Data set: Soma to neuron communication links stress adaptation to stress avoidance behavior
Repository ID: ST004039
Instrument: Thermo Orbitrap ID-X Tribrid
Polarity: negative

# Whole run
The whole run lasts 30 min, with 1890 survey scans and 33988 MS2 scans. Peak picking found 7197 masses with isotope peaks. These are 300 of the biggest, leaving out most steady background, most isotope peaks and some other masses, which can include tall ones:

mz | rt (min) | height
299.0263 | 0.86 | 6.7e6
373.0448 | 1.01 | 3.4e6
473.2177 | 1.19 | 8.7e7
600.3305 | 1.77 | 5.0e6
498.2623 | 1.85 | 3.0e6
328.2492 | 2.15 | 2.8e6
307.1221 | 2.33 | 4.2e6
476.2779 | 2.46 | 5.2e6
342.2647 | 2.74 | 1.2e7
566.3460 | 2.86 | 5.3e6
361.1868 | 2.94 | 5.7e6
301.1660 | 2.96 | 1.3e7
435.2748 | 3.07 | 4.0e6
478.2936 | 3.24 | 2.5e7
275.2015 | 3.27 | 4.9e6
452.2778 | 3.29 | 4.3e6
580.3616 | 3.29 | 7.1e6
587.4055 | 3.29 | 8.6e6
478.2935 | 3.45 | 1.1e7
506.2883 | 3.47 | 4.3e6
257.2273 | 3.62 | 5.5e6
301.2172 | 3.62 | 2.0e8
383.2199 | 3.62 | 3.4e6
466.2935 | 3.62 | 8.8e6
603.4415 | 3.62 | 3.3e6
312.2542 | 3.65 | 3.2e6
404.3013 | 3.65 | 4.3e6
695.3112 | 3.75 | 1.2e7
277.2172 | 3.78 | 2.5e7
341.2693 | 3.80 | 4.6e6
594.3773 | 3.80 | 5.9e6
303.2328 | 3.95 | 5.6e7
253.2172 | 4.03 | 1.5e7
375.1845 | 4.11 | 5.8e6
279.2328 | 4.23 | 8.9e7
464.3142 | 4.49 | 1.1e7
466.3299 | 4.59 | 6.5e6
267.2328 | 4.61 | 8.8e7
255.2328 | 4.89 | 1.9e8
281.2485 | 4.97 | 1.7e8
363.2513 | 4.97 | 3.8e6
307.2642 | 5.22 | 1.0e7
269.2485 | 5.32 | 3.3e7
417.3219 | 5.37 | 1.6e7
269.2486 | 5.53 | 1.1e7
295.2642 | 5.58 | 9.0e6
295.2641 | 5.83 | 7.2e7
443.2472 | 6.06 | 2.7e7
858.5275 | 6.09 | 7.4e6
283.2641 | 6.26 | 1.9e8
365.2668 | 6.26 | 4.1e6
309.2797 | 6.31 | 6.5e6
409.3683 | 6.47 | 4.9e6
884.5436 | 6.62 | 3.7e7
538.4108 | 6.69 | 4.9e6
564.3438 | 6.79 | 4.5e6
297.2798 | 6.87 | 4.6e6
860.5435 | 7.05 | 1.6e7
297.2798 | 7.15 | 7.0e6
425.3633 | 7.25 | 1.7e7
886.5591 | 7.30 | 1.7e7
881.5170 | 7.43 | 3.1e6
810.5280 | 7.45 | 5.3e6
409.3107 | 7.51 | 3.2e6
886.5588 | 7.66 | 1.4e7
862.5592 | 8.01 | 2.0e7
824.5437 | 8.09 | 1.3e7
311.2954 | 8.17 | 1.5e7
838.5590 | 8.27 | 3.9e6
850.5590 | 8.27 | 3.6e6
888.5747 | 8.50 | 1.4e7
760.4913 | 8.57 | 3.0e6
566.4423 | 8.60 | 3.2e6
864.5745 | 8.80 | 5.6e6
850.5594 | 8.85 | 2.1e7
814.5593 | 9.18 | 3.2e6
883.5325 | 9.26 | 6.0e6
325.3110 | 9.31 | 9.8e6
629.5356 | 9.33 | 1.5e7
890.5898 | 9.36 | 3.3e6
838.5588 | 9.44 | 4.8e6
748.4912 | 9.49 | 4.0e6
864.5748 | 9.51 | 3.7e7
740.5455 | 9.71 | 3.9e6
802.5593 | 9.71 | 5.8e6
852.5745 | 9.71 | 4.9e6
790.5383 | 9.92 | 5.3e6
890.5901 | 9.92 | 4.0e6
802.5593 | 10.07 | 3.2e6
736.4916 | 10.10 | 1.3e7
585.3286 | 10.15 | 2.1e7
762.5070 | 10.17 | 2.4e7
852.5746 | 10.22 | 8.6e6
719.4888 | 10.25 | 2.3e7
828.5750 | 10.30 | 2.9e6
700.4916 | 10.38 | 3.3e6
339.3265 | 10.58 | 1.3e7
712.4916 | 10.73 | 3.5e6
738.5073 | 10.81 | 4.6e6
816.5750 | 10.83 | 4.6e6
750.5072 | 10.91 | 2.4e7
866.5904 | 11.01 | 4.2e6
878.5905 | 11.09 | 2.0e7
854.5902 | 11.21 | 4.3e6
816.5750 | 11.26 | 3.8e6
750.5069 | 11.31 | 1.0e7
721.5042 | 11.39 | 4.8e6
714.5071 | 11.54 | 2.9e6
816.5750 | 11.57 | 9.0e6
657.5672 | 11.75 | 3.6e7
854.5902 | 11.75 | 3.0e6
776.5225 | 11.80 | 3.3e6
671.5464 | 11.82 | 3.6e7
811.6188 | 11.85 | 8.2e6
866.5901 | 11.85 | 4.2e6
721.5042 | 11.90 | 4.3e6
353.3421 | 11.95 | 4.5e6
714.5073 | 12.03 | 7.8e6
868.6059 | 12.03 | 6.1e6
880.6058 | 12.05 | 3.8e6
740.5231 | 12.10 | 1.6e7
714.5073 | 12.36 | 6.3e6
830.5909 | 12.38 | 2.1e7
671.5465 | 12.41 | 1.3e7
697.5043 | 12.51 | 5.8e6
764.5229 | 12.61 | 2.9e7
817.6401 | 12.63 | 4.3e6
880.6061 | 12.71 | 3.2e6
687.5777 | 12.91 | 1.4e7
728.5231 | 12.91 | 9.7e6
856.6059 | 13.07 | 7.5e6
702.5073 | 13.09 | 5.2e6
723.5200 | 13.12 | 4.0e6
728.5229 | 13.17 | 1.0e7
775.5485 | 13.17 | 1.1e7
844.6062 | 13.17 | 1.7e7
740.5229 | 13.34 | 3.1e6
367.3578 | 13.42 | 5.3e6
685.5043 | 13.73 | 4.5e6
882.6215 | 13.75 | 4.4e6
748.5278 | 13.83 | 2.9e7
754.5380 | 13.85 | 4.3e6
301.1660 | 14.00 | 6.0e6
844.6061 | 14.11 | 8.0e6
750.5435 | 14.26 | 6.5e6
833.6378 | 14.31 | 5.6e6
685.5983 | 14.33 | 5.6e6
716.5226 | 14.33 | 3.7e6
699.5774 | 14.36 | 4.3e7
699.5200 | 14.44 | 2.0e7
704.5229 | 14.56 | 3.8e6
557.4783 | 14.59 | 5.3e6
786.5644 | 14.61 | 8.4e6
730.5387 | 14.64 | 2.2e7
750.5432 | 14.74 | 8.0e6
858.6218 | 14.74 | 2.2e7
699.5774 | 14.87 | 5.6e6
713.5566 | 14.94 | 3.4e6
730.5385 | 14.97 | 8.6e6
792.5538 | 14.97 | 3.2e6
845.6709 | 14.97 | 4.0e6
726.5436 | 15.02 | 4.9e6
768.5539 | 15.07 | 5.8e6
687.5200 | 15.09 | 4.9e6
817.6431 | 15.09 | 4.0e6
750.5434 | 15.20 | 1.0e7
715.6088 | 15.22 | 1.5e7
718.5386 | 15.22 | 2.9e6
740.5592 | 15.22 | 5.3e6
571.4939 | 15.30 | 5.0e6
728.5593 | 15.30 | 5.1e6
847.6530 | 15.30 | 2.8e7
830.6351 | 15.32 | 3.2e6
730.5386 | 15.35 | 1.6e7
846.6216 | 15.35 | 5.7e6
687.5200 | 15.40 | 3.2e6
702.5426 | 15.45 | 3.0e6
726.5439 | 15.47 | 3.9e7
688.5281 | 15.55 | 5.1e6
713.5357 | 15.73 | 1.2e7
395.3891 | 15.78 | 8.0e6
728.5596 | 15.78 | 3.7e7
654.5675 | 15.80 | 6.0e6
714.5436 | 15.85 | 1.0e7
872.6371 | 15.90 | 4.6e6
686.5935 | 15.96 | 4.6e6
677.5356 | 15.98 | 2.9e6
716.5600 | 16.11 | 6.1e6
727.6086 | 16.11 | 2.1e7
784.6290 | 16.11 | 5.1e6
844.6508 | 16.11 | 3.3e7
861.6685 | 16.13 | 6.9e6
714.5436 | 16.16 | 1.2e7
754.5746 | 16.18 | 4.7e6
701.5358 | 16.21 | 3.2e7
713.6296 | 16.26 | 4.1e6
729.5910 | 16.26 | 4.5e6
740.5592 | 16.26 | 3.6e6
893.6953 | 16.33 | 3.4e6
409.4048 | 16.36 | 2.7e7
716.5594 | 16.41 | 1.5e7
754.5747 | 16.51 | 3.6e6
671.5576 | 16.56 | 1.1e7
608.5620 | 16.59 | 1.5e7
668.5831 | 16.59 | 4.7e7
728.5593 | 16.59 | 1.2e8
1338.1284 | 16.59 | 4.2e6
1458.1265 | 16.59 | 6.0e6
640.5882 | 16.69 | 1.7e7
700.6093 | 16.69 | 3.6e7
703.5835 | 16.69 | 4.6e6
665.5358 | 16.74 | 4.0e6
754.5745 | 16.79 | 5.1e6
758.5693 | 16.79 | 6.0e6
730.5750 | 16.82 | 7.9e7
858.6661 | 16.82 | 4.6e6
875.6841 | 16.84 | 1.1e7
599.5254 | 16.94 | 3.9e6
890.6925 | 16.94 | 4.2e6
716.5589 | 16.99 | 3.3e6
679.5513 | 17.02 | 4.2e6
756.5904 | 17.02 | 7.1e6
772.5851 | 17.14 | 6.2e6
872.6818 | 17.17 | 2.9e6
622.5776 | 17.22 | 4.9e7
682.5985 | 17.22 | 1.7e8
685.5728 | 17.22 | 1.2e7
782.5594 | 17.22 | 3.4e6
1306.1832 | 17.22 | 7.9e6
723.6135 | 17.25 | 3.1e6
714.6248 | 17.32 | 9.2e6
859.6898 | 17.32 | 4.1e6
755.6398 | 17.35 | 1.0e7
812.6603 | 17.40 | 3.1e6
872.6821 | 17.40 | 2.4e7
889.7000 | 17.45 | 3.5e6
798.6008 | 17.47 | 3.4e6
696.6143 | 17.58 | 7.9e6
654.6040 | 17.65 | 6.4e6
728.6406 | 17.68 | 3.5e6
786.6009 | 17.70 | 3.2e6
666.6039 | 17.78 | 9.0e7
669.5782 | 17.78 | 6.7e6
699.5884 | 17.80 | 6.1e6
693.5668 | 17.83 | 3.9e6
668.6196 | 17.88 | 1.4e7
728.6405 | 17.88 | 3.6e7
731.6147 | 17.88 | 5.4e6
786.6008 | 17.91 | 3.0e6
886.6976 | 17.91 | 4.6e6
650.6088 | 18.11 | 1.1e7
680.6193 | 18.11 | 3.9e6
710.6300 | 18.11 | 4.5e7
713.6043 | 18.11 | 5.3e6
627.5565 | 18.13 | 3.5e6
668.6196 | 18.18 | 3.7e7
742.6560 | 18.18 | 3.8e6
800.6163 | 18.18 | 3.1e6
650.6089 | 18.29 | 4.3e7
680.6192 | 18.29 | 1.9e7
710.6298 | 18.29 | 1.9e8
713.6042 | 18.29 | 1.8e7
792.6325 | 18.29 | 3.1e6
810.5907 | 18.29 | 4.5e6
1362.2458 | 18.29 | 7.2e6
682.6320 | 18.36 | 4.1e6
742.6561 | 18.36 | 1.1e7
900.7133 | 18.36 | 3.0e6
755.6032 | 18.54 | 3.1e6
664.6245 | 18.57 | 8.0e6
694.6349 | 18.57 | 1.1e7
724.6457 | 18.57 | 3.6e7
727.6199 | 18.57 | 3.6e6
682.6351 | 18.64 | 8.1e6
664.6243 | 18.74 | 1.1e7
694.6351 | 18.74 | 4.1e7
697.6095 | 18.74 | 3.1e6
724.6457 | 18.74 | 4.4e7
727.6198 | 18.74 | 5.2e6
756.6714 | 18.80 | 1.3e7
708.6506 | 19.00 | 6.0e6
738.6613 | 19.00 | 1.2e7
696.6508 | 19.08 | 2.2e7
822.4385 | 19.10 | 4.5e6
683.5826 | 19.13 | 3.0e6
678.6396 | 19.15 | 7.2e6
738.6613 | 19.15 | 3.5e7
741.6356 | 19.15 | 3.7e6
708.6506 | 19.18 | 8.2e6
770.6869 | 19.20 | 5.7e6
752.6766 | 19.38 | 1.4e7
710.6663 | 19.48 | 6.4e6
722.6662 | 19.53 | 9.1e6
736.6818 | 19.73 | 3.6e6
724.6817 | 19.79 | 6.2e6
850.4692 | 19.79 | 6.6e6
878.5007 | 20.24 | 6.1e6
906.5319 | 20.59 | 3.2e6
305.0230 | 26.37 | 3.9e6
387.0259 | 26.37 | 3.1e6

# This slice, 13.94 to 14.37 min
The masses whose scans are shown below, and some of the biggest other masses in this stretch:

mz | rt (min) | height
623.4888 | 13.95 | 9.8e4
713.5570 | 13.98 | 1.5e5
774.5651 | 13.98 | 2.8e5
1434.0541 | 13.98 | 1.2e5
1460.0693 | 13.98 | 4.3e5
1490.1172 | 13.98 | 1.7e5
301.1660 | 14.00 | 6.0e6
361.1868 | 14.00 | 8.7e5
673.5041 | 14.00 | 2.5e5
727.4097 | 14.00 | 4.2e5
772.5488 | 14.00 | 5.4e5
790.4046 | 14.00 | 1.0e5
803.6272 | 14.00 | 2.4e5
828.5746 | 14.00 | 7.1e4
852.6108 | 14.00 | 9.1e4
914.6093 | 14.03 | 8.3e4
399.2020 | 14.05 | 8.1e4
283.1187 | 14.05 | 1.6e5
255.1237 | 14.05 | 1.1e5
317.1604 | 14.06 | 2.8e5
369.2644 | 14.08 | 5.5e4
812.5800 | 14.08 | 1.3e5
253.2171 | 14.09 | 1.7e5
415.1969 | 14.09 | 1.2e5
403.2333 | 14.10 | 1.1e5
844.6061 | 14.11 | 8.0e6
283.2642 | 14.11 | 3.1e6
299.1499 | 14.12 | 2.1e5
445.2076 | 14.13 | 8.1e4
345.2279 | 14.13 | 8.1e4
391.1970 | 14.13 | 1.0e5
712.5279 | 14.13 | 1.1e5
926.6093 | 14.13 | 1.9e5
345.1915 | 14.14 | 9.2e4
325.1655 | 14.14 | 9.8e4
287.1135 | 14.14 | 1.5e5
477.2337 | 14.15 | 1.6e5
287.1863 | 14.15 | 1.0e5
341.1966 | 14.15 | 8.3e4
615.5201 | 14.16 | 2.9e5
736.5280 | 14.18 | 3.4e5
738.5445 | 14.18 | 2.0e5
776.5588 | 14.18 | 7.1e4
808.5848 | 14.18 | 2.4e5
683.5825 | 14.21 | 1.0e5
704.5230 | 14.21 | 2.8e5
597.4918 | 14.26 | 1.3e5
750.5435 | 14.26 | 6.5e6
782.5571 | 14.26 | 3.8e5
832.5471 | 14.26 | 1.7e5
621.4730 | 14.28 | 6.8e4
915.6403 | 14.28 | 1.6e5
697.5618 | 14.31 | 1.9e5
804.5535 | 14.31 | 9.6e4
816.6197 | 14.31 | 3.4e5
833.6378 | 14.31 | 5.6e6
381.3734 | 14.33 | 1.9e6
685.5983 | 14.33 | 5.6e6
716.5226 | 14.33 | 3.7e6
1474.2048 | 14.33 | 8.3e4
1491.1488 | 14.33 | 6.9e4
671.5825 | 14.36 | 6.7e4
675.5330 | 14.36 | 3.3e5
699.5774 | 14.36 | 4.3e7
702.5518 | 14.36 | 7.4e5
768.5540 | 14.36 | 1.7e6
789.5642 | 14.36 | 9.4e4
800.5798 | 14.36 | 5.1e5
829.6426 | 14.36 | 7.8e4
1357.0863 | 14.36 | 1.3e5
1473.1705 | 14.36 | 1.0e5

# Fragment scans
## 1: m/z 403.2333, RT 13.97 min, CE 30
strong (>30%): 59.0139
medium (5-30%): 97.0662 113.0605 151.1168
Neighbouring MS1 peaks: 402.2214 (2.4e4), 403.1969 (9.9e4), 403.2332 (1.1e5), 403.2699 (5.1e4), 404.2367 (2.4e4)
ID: Ion formula C20H35O8-; adduct and structure open. (p = 0.98).
Assigned peaks:
113.0605 = C6H9O2-
97.0662 = C6H9O-
59.0139 = C2H3O2-

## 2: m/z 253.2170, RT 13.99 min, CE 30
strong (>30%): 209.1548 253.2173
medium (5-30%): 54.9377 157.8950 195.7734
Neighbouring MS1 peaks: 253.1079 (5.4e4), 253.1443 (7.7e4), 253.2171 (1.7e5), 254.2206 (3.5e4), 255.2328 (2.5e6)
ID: Ion formula C16H29O2-; adduct and structure open. May be an in-source fragment. (p = 0.96).
Assigned peaks:
253.2173 = precursor
209.1548 = C13H21O2- (loss of C3H8)

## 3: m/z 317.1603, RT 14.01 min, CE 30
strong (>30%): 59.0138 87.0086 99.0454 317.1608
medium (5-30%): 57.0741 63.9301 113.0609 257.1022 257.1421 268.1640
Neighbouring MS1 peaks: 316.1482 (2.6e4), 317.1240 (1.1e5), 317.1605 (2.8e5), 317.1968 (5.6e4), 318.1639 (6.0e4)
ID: Ion formula C15H25O7-; adduct and structure open. (p = 0.92).
Assigned peaks:
317.1608 = precursor
257.1022 = C12H17O6- (loss of C3H8O)
113.0609 = C6H9O2-
99.0454 = C5H7O2-
87.0086 = C3H3O3-
59.0138 = C2H3O2-

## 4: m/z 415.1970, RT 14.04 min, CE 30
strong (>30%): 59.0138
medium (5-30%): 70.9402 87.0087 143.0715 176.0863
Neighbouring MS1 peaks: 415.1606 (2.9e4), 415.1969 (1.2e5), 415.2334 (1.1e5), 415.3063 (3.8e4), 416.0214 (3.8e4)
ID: Tentative composition C20H31O9-. (p = 0.71) The spectrum may be mixed.
Assigned peaks:
143.0715 = C7H11O3-
87.0087 = C3H3O3-
59.0138 = C2H3O2-

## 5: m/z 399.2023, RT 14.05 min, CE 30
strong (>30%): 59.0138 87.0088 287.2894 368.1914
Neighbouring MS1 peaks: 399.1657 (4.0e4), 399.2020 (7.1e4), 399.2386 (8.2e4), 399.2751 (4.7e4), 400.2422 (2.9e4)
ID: Tentative composition C20H31O8-. (p = 0.64) The spectrum may be mixed.
Assigned peaks:
87.0088 = C3H3O3-
59.0138 = C2H3O2-

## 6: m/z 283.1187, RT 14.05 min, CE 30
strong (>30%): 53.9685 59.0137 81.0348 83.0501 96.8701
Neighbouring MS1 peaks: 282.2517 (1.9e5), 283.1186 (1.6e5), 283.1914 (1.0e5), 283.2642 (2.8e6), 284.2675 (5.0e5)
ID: Tentative composition C14H19O6-. (p = 0.53) The spectrum may be mixed.
Assigned peaks:
83.0501 = C5H7O-
81.0348 = C5H5O-
59.0137 = C2H3O2-

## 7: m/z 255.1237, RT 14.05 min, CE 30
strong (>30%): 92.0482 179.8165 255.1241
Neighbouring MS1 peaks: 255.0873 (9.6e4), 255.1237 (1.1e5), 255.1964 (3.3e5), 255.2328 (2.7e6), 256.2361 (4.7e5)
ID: Tentative composition C13H19O5-. This scan alone may not settle the call. The spectrum may be mixed.

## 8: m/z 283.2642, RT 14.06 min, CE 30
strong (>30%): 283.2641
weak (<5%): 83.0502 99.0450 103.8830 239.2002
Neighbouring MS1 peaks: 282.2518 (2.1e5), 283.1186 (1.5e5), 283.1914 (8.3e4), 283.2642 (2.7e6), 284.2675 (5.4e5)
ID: Tentative composition C18H35O2-. May be an in-source fragment.

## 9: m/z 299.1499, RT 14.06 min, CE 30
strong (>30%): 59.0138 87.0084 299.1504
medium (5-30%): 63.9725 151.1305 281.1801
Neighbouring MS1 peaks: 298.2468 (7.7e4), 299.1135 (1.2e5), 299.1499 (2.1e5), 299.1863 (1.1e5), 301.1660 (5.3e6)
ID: Ion formula C15H23O6-; adduct and structure open. This scan alone may not settle the call. (p = 0.96) The spectrum may be mixed.
Assigned peaks:
299.1504 = precursor
87.0084 = C3H3O3-
59.0138 = C2H3O2-

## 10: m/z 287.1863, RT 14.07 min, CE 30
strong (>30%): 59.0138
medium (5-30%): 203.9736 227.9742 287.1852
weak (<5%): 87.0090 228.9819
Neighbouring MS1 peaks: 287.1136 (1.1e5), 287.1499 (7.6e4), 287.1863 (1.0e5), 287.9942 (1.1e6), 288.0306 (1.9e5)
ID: Tentative composition C15H27O5-. This ion alone may not settle the call. (p = 0.85) The spectrum may be mixed.
Assigned peaks:
287.1852 = precursor
59.0138 = C2H3O2-

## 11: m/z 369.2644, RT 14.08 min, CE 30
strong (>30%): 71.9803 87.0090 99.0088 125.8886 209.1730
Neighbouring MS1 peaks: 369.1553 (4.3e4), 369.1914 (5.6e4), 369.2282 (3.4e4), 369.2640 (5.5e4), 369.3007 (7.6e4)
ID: Tentative composition C21H37O5-. The spectrum may be mixed.

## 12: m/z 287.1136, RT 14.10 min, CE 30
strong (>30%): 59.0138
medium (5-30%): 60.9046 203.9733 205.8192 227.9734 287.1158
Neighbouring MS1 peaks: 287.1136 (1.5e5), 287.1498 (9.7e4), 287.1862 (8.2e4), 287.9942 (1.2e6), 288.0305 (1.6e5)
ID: Tentative composition C13H19O7-. (p = 0.56) The spectrum may be mixed.
Assigned peaks:
287.1158 = precursor
59.0138 = C2H3O2-

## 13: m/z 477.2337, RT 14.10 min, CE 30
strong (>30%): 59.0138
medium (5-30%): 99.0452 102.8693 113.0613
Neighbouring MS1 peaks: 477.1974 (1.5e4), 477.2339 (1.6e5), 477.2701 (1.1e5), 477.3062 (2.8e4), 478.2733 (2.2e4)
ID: Tentative composition C22H37O11-. (p = 0.81) The spectrum may be mixed.
Assigned peaks:
113.0613 = C6H9O2-
99.0452 = C5H7O2-
59.0138 = C2H3O2-

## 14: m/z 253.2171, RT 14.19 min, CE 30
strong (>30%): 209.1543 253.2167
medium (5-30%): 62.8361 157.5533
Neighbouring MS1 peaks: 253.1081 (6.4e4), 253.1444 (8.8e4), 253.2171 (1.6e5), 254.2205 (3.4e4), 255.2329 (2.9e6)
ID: Ion C16H29O2-, likely [M-H]- of C16H30O2; structure open. This scan alone may not settle the call. (p = 0.77) The spectrum may be mixed.
Assigned peaks:
253.2167 = precursor
209.1543 = C13H21O2- (loss of C3H8)

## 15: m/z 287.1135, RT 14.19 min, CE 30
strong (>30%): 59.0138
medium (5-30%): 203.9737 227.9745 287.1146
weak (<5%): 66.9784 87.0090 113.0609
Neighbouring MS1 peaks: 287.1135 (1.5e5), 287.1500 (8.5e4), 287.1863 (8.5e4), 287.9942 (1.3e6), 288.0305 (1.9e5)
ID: Tentative composition C13H19O7-. (p = 0.56) The spectrum may be mixed.
Assigned peaks:
287.1146 = precursor
113.0609 = C6H9O2-
87.0090 = C3H3O3-
59.0138 = C2H3O2-

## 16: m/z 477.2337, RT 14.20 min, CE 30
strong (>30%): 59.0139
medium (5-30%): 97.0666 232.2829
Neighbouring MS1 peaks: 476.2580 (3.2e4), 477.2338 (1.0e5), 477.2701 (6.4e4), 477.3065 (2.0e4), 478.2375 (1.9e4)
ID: Ion formula C22H37O11-; adduct and structure open. (p = 0.92).
Assigned peaks:
97.0666 = C6H9O-
59.0139 = C2H3O2-

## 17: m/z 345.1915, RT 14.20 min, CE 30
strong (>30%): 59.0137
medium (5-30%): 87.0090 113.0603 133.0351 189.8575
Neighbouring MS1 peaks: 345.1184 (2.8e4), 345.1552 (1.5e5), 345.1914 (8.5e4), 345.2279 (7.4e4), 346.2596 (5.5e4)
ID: Tentative composition C17H29O7-. (p = 0.78) The spectrum may be mixed.
Assigned peaks:
113.0603 = C6H9O2-
87.0090 = C3H3O3-
59.0137 = C2H3O2-

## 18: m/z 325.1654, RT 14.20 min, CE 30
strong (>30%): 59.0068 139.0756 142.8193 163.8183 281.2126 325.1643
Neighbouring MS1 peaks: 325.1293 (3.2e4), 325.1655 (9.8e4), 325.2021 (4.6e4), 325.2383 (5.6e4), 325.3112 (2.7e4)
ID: Tentative composition C17H25O6-. This scan alone may not settle the call. The spectrum may be mixed.

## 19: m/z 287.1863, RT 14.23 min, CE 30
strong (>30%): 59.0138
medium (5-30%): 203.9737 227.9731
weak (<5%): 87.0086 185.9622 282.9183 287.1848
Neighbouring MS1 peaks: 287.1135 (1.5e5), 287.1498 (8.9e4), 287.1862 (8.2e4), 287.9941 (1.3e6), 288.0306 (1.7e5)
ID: Tentative composition C15H27O5-. This ion alone may not settle the call. (p = 0.76) The spectrum may be mixed.
Assigned peaks:
287.1848 = precursor
59.0138 = C2H3O2-

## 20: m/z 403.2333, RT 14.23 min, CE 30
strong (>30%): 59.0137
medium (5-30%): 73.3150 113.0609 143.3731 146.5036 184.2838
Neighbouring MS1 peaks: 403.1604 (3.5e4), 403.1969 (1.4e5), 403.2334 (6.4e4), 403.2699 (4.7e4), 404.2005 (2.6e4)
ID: Ion formula C20H35O8-; adduct and structure open. (p = 0.98) The spectrum may be mixed.
Assigned peaks:
113.0609 = C6H9O2-
59.0137 = C2H3O2-

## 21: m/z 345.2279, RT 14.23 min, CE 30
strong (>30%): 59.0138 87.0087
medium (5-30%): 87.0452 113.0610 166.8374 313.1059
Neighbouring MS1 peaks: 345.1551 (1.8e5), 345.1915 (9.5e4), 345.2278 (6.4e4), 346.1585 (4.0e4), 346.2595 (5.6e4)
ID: Tentative composition C18H33O6-. (p = 0.85) The spectrum may be mixed.
Assigned peaks:
113.0610 = C6H9O2-
87.0452 = C4H7O2-
87.0087 = C3H3O3-
59.0138 = C2H3O2-

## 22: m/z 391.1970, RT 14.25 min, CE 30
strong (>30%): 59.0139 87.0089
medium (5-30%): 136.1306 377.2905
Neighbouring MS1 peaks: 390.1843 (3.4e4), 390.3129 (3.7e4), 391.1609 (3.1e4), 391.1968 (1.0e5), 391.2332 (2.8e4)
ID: Ion formula C18H31O9-; adduct and structure open. (p = 0.92).
Assigned peaks:
87.0089 = C3H3O3-
59.0139 = C2H3O2-

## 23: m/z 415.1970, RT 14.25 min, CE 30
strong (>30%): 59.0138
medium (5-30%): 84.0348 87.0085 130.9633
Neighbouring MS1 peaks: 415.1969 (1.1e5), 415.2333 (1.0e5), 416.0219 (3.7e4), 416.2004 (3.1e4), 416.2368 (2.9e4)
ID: Tentative composition C20H31O9-. (p = 0.84) The spectrum may be mixed.
Assigned peaks:
87.0085 = C3H3O3-
59.0138 = C2H3O2-

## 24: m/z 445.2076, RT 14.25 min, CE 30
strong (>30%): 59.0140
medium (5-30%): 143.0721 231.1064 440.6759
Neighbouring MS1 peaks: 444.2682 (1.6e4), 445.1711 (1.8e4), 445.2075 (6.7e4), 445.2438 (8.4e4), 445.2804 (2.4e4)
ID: Tentative composition C21H33O10-. (p = 0.54) The spectrum may be mixed.
Assigned peaks:
143.0721 = C7H11O3-
59.0140 = C2H3O2-

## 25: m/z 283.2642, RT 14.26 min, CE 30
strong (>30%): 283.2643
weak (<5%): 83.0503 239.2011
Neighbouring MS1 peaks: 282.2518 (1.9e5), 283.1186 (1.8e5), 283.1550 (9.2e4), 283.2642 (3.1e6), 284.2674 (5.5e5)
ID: Ion C18H35O2-, likely [M-H]- of C18H36O2; structure open. This scan alone may not settle the call. (p = 0.70).
Assigned peaks:
283.2643 = precursor
239.2011 = C15H27O2- (loss of C3H8)
83.0503 = C5H7O-

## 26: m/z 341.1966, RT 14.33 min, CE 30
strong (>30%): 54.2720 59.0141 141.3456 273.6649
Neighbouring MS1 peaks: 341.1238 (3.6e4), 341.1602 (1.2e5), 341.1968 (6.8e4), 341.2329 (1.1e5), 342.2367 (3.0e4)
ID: Ion formula C18H29O6-; adduct and structure open. This scan alone may not settle the call. The spectrum may be mixed.

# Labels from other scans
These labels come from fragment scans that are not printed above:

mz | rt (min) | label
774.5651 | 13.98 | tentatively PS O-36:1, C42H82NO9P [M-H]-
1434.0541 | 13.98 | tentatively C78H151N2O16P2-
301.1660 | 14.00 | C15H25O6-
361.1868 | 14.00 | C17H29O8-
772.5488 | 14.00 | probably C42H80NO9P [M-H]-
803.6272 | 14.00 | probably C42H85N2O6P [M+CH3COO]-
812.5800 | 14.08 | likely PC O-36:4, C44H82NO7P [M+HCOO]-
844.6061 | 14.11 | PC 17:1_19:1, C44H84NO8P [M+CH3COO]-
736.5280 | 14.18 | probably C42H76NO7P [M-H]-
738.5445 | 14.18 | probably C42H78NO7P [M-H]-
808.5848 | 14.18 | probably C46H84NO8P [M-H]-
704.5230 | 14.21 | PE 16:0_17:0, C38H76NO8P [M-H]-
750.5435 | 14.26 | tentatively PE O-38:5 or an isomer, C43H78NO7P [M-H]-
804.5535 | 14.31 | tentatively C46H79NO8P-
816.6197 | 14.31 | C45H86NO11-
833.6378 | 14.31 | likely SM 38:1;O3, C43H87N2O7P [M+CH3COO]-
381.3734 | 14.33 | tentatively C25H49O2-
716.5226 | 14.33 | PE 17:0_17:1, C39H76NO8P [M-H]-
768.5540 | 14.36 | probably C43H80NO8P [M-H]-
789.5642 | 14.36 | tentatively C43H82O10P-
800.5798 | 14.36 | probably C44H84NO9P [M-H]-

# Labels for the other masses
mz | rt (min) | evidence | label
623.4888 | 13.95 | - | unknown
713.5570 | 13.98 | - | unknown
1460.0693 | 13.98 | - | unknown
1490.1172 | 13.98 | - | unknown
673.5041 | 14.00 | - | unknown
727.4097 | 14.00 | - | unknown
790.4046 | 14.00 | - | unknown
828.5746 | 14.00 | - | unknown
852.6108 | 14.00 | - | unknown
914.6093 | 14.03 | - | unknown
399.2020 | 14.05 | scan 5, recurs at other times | tentatively C20H31O8- (the spectrum may be mixed) (perhaps background, or a peak's tail)
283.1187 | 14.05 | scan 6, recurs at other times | tentatively C14H19O6- (the spectrum may be mixed) (perhaps background, or a peak's tail)
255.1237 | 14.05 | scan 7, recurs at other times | tentatively C13H19O5- (the spectrum may be mixed) (perhaps background, or a peak's tail)
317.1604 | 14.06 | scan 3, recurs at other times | C15H25O7- (perhaps background, or a peak's tail)
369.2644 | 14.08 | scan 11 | tentatively C21H37O5- (the spectrum may be mixed)
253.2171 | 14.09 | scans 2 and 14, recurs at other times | probably C16H30O2 [M-H]- (the spectrum may be mixed) (perhaps background, or a peak's tail)
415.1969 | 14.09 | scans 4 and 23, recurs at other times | tentatively C20H31O9- (the spectrum may be mixed) (perhaps background, or a peak's tail)
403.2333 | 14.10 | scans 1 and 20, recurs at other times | C20H35O8- (perhaps background, or a peak's tail)
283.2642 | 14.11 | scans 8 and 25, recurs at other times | probably C18H36O2 [M-H]- (perhaps background, or a peak's tail)
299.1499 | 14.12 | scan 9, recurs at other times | probably C15H23O6- (the spectrum may be mixed) (perhaps background, or a peak's tail)
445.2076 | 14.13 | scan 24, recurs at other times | tentatively C21H33O10- (the spectrum may be mixed) (perhaps background, or a peak's tail)
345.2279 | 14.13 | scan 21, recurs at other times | tentatively C18H33O6- (the spectrum may be mixed) (perhaps background, or a peak's tail)
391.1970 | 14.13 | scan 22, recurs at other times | C18H31O9- (perhaps background, or a peak's tail)
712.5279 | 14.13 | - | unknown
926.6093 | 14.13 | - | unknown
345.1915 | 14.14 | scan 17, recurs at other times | tentatively C17H29O7- (the spectrum may be mixed) (perhaps background, or a peak's tail)
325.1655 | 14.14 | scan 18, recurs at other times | tentatively C17H25O6- (the spectrum may be mixed) (perhaps background, or a peak's tail)
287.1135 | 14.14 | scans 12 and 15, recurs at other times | tentatively C13H19O7- (the spectrum may be mixed) (perhaps background, or a peak's tail)
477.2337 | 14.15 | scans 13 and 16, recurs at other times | tentatively C22H37O11- (the spectrum may be mixed) (perhaps background, or a peak's tail)
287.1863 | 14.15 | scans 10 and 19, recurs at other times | tentatively C15H27O5- (the spectrum may be mixed) (perhaps background, or a peak's tail)
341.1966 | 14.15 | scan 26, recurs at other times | probably C18H29O6- (the spectrum may be mixed) (perhaps background, or a peak's tail)
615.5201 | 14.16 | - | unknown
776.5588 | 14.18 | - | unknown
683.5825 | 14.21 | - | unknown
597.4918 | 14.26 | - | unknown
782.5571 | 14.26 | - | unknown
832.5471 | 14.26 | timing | probably [M-H+CH3COONa]- of the molecule that gives 750.5435 (tentatively PE O-38:5 or an isomer)
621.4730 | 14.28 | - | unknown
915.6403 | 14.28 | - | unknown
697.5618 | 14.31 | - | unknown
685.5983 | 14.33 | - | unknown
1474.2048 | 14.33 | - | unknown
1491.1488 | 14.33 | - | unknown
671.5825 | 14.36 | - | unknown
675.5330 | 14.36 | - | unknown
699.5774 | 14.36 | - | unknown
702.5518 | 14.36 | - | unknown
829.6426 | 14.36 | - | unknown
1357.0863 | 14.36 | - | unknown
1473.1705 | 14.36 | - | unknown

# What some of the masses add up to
- At 14.26 min, 2 masses probably come from one molecule, tentatively PE O-38:5 or an isomer (C43H78NO7P): 750.5435 [M-H]- and 832.5471 [M-H+CH3COONa]-.